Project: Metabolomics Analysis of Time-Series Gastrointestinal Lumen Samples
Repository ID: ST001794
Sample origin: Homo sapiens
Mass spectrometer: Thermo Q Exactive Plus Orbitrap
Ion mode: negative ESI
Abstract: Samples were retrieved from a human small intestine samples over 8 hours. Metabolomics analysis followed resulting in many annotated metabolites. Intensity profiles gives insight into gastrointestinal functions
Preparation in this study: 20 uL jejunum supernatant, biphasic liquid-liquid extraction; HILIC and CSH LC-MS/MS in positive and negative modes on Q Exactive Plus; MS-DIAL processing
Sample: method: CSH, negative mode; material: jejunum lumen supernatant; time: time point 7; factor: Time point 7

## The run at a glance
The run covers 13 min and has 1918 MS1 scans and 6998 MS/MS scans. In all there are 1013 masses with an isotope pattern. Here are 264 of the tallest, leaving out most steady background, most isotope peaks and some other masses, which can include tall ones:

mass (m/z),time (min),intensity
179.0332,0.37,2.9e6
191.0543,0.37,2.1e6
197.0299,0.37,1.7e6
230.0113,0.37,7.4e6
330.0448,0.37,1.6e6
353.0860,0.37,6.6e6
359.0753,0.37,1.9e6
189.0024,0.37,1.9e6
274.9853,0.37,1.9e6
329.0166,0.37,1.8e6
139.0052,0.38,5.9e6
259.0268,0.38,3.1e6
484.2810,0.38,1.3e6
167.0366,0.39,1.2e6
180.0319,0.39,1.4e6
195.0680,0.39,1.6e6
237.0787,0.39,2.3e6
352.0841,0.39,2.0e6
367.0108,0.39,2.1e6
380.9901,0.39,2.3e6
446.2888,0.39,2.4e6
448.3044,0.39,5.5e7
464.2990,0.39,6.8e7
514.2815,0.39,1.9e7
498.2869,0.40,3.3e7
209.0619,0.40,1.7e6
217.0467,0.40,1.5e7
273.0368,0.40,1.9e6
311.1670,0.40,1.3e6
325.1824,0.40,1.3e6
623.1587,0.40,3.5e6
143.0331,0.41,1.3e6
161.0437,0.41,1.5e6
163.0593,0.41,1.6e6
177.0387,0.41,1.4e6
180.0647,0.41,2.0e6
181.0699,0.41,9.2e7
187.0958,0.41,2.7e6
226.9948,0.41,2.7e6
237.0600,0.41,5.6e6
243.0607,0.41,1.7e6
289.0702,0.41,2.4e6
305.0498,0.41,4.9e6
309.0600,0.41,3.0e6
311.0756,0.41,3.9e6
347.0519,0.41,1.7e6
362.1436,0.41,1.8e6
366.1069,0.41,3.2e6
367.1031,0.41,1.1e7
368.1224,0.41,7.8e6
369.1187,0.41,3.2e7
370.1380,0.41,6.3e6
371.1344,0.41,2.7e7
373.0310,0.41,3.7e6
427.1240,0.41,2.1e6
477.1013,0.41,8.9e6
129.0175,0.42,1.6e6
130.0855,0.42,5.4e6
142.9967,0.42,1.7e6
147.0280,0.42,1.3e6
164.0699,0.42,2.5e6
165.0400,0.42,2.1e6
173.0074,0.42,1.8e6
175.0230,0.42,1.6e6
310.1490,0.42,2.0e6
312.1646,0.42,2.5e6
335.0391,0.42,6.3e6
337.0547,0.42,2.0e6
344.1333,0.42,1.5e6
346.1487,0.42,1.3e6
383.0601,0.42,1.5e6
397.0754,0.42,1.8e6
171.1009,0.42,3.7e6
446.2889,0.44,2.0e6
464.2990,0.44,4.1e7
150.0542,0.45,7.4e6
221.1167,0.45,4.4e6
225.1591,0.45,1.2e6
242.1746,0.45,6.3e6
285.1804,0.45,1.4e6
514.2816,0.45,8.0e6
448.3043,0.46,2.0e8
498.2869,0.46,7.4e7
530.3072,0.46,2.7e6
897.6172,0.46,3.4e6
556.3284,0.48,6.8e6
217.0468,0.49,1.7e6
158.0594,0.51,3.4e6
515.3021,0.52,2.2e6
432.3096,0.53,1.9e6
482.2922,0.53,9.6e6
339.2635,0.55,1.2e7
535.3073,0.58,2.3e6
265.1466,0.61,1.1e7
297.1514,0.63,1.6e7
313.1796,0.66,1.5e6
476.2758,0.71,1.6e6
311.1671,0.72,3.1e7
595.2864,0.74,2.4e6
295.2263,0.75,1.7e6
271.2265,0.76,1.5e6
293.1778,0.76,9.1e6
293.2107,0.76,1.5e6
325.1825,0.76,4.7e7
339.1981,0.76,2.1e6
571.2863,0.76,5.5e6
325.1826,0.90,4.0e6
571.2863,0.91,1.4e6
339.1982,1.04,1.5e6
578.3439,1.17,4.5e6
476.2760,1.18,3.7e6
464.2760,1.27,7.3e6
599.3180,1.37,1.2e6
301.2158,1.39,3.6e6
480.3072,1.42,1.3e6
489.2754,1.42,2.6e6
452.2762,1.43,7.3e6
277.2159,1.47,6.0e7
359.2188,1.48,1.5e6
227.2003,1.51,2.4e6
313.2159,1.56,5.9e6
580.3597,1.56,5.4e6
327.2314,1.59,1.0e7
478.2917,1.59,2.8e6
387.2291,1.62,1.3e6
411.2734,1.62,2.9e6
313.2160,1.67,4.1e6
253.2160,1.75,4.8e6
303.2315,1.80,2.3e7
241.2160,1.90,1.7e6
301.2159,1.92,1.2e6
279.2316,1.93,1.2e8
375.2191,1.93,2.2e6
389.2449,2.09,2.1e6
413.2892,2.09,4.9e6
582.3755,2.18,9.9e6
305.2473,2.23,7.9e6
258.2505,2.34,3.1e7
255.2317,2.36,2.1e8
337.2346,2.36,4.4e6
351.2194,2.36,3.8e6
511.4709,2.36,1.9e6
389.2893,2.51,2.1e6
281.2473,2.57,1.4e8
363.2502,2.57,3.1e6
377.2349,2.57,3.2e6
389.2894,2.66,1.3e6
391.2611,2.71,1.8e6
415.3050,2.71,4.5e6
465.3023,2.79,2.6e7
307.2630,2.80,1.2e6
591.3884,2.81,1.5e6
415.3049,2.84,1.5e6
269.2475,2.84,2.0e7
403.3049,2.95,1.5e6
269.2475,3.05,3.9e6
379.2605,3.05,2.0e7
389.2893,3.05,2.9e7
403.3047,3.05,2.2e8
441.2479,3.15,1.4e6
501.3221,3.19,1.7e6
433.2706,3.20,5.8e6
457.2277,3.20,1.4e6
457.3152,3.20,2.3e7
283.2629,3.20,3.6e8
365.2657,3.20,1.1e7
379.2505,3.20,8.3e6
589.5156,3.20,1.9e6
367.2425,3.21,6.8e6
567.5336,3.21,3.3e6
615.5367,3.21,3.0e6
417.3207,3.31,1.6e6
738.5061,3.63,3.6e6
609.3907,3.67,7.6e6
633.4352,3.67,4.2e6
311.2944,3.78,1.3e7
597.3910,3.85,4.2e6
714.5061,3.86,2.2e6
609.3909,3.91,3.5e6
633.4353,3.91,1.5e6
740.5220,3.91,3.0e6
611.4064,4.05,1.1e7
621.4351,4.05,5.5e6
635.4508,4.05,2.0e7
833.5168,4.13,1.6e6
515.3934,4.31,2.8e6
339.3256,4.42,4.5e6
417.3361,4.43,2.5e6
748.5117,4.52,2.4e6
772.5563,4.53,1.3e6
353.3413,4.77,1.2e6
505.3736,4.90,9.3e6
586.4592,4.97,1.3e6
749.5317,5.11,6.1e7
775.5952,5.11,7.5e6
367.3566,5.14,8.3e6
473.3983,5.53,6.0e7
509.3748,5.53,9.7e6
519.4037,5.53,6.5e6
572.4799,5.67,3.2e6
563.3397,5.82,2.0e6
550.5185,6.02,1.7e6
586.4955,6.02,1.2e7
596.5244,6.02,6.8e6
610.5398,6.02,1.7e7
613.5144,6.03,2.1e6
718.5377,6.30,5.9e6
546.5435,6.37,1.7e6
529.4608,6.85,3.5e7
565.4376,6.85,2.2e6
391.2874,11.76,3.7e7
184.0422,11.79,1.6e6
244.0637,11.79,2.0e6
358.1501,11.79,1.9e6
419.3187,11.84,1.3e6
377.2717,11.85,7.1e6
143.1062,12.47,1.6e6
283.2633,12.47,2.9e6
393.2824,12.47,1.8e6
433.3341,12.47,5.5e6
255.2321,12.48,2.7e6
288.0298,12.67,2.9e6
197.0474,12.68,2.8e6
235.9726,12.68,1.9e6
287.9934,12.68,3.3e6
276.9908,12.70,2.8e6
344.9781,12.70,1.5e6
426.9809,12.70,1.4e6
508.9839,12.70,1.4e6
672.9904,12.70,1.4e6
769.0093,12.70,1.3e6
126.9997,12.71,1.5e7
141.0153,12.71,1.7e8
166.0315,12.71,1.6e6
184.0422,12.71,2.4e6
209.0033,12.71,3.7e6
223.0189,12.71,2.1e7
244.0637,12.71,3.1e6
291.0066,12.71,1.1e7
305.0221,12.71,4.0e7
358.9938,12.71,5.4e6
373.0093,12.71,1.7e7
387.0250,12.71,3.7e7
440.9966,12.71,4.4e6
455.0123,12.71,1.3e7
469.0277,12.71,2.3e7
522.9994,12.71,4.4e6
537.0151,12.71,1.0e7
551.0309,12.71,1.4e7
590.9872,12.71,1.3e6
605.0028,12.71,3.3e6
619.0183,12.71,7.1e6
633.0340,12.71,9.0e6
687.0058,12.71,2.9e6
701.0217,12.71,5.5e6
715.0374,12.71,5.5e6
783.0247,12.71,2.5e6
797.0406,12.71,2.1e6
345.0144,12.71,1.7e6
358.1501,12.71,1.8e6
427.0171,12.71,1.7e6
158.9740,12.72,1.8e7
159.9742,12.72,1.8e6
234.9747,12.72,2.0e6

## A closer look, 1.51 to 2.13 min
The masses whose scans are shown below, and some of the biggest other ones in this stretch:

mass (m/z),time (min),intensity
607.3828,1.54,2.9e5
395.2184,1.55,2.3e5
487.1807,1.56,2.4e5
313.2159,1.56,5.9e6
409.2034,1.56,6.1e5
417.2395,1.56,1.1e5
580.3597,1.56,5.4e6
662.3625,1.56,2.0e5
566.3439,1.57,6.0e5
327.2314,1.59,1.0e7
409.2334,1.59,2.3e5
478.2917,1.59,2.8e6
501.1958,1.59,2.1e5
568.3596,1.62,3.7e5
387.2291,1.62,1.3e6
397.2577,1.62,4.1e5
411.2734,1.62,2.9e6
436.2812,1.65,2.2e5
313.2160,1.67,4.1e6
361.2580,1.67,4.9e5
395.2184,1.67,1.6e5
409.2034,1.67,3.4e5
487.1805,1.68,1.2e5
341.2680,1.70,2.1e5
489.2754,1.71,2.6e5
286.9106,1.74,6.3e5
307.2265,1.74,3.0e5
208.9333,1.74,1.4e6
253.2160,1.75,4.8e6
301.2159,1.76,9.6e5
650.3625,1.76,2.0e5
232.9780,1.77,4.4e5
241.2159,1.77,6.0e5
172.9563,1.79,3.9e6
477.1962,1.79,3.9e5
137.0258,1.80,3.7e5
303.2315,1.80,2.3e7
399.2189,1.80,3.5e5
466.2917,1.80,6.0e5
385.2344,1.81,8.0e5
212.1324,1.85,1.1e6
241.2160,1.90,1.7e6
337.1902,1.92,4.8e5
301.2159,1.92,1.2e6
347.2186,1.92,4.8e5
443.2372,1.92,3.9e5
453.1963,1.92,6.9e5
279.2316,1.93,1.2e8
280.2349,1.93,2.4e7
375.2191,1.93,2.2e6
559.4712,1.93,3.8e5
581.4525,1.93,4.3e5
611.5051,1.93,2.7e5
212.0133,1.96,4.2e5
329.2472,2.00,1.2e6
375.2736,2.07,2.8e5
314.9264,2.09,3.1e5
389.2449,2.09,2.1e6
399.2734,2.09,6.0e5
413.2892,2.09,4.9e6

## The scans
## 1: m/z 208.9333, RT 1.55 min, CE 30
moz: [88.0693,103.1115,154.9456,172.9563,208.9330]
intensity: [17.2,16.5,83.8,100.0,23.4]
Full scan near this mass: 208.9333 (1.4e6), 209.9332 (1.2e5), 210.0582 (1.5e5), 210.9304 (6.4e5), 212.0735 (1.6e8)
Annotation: Ion formula probably C7H4Cl3O-. This scan alone may not settle the call.
Assigned peaks: m/z 208.9330 precursor; m/z 172.9563 C7H3Cl2O-

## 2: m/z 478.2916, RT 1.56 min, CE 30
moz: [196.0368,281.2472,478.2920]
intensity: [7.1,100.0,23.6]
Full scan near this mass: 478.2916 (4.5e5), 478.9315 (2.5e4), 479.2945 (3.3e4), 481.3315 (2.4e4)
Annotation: lysophosphatidylethanolamine; LPE 18:1; C23H46NO7P; [M-H]-.
Assigned peaks: m/z 478.2920 precursor; m/z 281.2472 C18H33O2-; m/z 196.0368 C5H11NO5P-

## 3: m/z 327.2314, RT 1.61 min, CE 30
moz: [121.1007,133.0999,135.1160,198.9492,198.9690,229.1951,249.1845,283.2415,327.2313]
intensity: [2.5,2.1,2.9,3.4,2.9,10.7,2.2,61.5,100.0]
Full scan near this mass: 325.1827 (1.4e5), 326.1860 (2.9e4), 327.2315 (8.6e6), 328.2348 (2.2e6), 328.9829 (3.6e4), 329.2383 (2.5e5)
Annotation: Tentatively the lipid FA 22:6 (C22H32O2, [M-H]-).
Assigned peaks: m/z 327.2313 precursor; m/z 283.2415 C21H31-; m/z 229.1951 C17H25-; m/z 121.1007 C9H13-

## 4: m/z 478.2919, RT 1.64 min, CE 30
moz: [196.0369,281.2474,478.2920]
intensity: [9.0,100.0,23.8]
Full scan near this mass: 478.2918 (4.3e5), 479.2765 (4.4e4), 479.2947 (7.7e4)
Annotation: [M-H]- of LPE 18:1, C23H46NO7P (rule-based lipid annotation).
Assigned peaks: m/z 478.2920 precursor; m/z 281.2474 C18H33O2-; m/z 196.0369 C5H11NO5P-

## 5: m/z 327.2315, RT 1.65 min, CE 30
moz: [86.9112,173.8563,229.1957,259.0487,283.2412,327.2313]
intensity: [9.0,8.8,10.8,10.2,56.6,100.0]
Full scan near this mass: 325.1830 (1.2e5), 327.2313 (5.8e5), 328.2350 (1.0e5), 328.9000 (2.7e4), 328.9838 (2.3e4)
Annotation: Likely formula C22H32O2 ([M-H]-, ion C22H31O2-).
Assigned peaks: m/z 327.2313 precursor; m/z 283.2412 C21H31-; m/z 229.1957 C17H25-

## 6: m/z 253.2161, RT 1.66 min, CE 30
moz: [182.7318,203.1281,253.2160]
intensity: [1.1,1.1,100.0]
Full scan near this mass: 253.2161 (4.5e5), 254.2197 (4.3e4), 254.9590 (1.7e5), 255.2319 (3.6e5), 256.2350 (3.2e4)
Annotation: Composition C16H29O2-; not identified further. This scan alone may not settle the call.

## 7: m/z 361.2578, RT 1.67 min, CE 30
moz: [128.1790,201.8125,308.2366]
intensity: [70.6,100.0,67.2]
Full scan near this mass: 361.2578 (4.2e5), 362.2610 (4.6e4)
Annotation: Ion formula probably C19H37O6-. This scan alone may not settle the call. Some main peaks are unassigned, so the spectrum may be mixed.

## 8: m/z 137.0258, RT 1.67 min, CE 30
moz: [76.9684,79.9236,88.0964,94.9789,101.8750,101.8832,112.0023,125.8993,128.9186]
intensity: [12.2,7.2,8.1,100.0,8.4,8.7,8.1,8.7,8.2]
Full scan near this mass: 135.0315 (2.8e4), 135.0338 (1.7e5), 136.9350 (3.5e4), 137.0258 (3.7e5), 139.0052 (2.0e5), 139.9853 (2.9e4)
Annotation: Likely inorganic or metal-containing ion.

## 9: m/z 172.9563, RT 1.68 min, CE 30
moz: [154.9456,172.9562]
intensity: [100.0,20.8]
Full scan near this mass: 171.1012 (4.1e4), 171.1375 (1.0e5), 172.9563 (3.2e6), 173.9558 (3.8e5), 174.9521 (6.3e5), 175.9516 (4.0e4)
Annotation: Composition C7H3Cl2O-; not identified further. Possibly formed in the source.

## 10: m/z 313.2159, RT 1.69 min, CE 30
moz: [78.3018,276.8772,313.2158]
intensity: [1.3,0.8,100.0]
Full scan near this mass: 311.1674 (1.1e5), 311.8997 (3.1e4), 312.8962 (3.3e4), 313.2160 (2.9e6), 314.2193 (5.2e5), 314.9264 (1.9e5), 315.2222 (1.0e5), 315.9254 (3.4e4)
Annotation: Ion formula probably C21H29O2-. This scan alone may not settle the call.

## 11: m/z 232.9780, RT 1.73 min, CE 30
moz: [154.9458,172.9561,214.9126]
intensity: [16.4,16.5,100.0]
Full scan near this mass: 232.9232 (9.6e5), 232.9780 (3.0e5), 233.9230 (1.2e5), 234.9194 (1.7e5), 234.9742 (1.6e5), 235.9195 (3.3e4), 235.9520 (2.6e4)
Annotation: Likely inorganic or metal-containing ion. The spectrum may be mixed.

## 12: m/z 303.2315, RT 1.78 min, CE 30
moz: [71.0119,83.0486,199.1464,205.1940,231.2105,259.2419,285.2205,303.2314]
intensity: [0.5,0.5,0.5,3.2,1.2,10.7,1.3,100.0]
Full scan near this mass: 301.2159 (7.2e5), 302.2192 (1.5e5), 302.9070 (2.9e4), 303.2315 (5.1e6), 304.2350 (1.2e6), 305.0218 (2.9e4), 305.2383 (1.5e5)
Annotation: Composition C20H31O2-; not identified further.
Assigned peaks: m/z 303.2314 precursor; m/z 285.2205 C20H29O-; m/z 259.2419 C19H31-; m/z 231.2105 C17H27-; m/z 205.1940 C15H25-

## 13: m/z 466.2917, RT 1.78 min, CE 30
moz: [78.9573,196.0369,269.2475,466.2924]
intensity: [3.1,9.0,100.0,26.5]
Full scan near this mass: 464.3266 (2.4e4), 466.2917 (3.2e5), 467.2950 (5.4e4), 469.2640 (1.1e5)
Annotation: Tentatively the lipid LPE 17:0 (C22H46NO7P, [M-H]-).
Assigned peaks: m/z 466.2924 precursor; m/z 269.2475 C17H33O2-; m/z 196.0369 C5H11NO5P-

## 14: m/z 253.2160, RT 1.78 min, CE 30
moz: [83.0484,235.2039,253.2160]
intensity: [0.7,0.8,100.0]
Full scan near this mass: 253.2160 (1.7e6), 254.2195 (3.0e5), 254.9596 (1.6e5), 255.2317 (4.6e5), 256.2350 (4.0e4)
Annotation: Composition C16H29O2-; not identified further.
Assigned peaks: m/z 253.2160 precursor; m/z 235.2039 C16H27O-

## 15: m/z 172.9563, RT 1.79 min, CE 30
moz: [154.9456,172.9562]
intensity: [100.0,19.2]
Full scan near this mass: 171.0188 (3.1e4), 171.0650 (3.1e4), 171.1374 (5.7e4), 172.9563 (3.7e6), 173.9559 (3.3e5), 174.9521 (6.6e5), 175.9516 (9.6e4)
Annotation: Composition C7H3Cl2O-; not identified further. Possibly formed in the source.

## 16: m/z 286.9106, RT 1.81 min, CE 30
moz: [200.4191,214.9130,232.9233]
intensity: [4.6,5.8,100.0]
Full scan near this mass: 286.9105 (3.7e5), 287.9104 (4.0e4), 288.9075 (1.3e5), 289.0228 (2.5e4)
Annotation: Likely metal adduct ion.

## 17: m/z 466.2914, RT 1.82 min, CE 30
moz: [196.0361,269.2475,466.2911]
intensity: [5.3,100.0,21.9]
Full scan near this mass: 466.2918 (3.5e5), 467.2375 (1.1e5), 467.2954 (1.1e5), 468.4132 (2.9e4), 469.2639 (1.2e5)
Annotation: lysophosphatidylethanolamine; LPE 17:0; C22H46NO7P; [M-H]-.
Assigned peaks: m/z 466.2911 precursor; m/z 269.2475 C17H33O2-; m/z 196.0361 C5H11NO5P-

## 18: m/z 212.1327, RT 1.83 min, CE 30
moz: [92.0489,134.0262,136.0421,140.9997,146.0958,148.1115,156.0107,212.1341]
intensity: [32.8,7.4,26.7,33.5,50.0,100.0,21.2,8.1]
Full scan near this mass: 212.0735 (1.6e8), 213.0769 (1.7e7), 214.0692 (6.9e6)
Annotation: No confident match or formula. The spectrum may be mixed.

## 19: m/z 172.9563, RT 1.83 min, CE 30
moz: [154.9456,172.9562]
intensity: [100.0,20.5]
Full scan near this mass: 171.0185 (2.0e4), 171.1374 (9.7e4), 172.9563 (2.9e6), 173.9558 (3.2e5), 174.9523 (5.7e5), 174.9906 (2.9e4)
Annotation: Composition C7H3Cl2O-; not identified further. Possibly formed in the source.

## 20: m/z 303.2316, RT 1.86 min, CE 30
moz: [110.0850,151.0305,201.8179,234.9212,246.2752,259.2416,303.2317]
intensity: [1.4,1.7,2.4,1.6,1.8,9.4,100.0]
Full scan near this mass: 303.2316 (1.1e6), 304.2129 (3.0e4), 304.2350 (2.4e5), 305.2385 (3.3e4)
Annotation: Composition C20H31O2-; not identified further.
Assigned peaks: m/z 303.2317 precursor; m/z 259.2416 C19H31-

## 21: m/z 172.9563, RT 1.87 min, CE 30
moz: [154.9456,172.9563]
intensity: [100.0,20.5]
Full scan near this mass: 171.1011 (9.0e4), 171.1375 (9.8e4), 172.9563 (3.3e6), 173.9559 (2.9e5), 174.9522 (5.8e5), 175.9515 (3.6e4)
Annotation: Composition C7H3Cl2O-; not identified further. Possibly formed in the source.

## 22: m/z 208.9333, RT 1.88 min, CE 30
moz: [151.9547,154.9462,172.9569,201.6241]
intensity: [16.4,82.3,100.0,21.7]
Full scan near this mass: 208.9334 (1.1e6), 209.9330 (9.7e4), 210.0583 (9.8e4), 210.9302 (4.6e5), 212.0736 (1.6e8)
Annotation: Composition C7H4Cl3O-; not identified further. This scan alone may not settle the call.

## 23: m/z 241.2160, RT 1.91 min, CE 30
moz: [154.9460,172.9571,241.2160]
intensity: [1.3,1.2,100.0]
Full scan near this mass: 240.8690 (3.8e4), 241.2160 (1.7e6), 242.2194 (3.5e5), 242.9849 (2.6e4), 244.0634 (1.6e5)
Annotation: Ion formula probably C15H29O2-. This scan alone may not settle the call.

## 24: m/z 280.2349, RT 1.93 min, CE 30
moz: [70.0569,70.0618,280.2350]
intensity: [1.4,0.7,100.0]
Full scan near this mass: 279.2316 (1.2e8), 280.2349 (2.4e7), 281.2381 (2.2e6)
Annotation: Ion formula probably C18H31O2-. The selected precursor is its M+1 isotope peak.

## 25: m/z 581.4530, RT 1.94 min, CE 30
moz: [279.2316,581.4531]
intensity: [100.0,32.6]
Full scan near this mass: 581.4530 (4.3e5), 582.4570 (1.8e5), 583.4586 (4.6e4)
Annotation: Likely formula C36H64O4 ([M+Na-2H]-, ion C36H62NaO4-). This ion alone may not settle the call.
Assigned peaks: m/z 581.4531 precursor; m/z 279.2316 C18H31O2-

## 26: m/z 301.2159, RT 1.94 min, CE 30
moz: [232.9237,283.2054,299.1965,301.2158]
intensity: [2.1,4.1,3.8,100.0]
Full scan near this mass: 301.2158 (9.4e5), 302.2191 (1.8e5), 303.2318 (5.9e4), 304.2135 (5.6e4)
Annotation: Ion formula probably C20H29O2-. This scan alone may not settle the call.

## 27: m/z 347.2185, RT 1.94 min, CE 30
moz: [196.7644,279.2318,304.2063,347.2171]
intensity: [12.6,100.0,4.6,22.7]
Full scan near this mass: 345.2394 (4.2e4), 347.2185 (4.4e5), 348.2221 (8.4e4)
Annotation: Ion formula probably C19H32NaO4-. This ion alone may not settle the call.
Assigned peaks: m/z 347.2171 precursor; m/z 279.2318 C18H31O2-

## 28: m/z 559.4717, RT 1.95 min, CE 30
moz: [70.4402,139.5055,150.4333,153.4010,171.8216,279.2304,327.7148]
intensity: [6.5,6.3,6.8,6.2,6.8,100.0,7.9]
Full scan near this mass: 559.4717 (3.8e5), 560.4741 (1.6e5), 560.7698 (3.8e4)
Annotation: Appears at about the same time as scan 25, and the two masses fit one molecule, C36H64O4, as [M+Na-2H]- there and [M-H]- here. The ion is then C36H63O4-.
Assigned peaks: m/z 279.2304 C18H31O2-

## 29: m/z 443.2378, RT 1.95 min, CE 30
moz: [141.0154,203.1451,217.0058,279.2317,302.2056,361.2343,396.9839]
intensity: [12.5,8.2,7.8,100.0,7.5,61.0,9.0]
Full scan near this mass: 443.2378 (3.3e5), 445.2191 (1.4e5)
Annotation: Ion formula probably C24H34F3O4-. This ion alone may not settle the call.
Assigned peaks: m/z 203.1451 C11H20FO2-

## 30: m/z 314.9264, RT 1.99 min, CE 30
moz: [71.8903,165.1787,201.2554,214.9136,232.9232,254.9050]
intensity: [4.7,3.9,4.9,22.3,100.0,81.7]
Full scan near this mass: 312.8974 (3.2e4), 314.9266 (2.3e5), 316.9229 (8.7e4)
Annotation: Likely inorganic or metal-containing ion.

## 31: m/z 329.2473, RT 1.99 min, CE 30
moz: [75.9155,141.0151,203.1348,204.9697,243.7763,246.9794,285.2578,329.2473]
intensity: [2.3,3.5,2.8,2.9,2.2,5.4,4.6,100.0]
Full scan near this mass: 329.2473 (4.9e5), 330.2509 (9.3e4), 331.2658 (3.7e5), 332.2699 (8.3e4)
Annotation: Composition C22H33O2-; not identified further.

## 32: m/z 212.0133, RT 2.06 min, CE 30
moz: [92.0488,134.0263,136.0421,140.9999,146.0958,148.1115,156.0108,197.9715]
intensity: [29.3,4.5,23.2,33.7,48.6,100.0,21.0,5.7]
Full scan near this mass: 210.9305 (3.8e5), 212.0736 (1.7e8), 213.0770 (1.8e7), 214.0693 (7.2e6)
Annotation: No annotation. The spectrum may be mixed.

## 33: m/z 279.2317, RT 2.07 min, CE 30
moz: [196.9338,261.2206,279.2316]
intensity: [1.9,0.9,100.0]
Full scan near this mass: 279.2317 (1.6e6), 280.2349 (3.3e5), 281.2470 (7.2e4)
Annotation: Likely formula C18H32O2 ([M-H]-, ion C18H31O2-).

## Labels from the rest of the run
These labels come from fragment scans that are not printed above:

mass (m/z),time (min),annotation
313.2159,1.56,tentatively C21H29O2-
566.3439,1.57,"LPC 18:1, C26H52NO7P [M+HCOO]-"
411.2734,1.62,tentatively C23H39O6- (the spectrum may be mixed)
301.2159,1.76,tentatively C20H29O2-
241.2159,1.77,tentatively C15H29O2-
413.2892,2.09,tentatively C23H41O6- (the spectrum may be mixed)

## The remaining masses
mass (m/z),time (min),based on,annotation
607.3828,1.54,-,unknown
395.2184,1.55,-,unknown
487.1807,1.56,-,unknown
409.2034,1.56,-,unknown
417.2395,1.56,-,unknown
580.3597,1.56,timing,probably [M+CH3COO]- of the molecule that gives 566.3439 (LPC 18:1)
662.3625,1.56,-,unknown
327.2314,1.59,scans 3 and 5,"tentatively FA 22:6, C22H32O2 [M-H]-"
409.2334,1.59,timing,probably [M-H+CH3COONa]- of the molecule that gives 327.2314 (tentatively FA 22:6)
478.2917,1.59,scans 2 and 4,"LPE 18:1, C23H46NO7P [M-H]-"
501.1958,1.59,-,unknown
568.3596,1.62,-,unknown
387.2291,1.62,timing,probably [M+Cl]- of the molecule that gives 411.2734 (tentatively C21H36O4)
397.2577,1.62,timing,probably [M+HCOO]- of the molecule that gives 411.2734 (tentatively C21H36O4)
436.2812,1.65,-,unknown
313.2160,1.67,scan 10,tentatively C21H29O2-
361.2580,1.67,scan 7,tentatively C19H37O6- (the spectrum may be mixed)
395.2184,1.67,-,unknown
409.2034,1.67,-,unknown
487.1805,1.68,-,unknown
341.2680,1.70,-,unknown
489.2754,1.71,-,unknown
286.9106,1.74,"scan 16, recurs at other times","probably a metal adduct ion (perhaps background, or a peak's tail)"
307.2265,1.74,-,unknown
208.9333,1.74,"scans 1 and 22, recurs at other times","tentatively C7H4Cl3O- (perhaps background, or a peak's tail)"
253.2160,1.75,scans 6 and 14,probably C16H29O2-
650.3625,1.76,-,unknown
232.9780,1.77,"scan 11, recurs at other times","probably an inorganic or metal-containing ion (perhaps background, or a peak's tail)"
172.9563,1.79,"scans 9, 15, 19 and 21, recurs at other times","probably C7H3Cl2O- (perhaps background, or a peak's tail)"
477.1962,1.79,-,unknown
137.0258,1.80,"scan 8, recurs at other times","probably an inorganic or metal-containing ion (perhaps background, or a peak's tail)"
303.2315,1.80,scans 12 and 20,C20H31O2-
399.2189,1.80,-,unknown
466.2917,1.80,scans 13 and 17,"LPE 17:0, C22H46NO7P [M-H]-"
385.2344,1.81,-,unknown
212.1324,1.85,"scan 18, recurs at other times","unknown (perhaps background, or a peak's tail)"
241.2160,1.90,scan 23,tentatively C15H29O2-
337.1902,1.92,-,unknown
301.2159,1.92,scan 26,tentatively C20H29O2-
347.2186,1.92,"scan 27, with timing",probably [M-H+HCOONa]- of the molecule that gives 279.2316 (C18H32O2)
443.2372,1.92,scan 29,tentatively C24H34F3O4-
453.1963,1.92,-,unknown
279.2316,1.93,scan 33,probably C18H32O2 [M-H]-
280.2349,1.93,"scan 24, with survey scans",probably an isotope peak of 279.2316
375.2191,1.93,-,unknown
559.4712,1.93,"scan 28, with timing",probably [2M-H]- of the molecule that gives 279.2316 (C18H32O2)
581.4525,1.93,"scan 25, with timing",probably [2M+Na-2H]- of the molecule that gives 279.2316 (C18H32O2)
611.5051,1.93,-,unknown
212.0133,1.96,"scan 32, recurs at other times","unknown (perhaps background, or a peak's tail)"
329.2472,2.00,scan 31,probably C22H33O2-
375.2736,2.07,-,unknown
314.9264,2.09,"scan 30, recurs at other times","probably an inorganic or metal-containing ion (perhaps background, or a peak's tail)"
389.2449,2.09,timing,probably [M+Cl]- of the molecule that gives 413.2892 (tentatively C21H38O4)
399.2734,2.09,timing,probably [M+HCOO]- of the molecule that gives 413.2892 (tentatively C21H38O4)

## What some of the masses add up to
- At 1.57 min, 2 masses probably come from one molecule, LPC 18:1 (C26H52NO7P): 566.3439 [M+HCOO]- and 580.3597 [M+CH3COO]-.
- At 1.59 min, 2 masses probably come from one molecule, tentatively FA 22:6 (C22H32O2): 327.2314 [M-H]- and 409.2334 [M-H+CH3COONa]-.
- At 1.62 min, 3 masses probably come from one molecule, C21H36O4: 411.2734 [M+CH3COO]-, 397.2577 [M+HCOO]- and 387.2291 [M+Cl]-.
- At 1.93 min, 4 masses probably come from one molecule, C18H32O2: 279.2316 [M-H]-, 347.2186 [M-H+HCOONa]-, 559.4712 [2M-H]- and 581.4525 [2M+Na-2H]-.
- At 2.09 min, 3 masses probably come from one molecule, C21H38O4: 413.2892 [M+CH3COO]-, 399.2734 [M+HCOO]- and 389.2449 [M+Cl]-.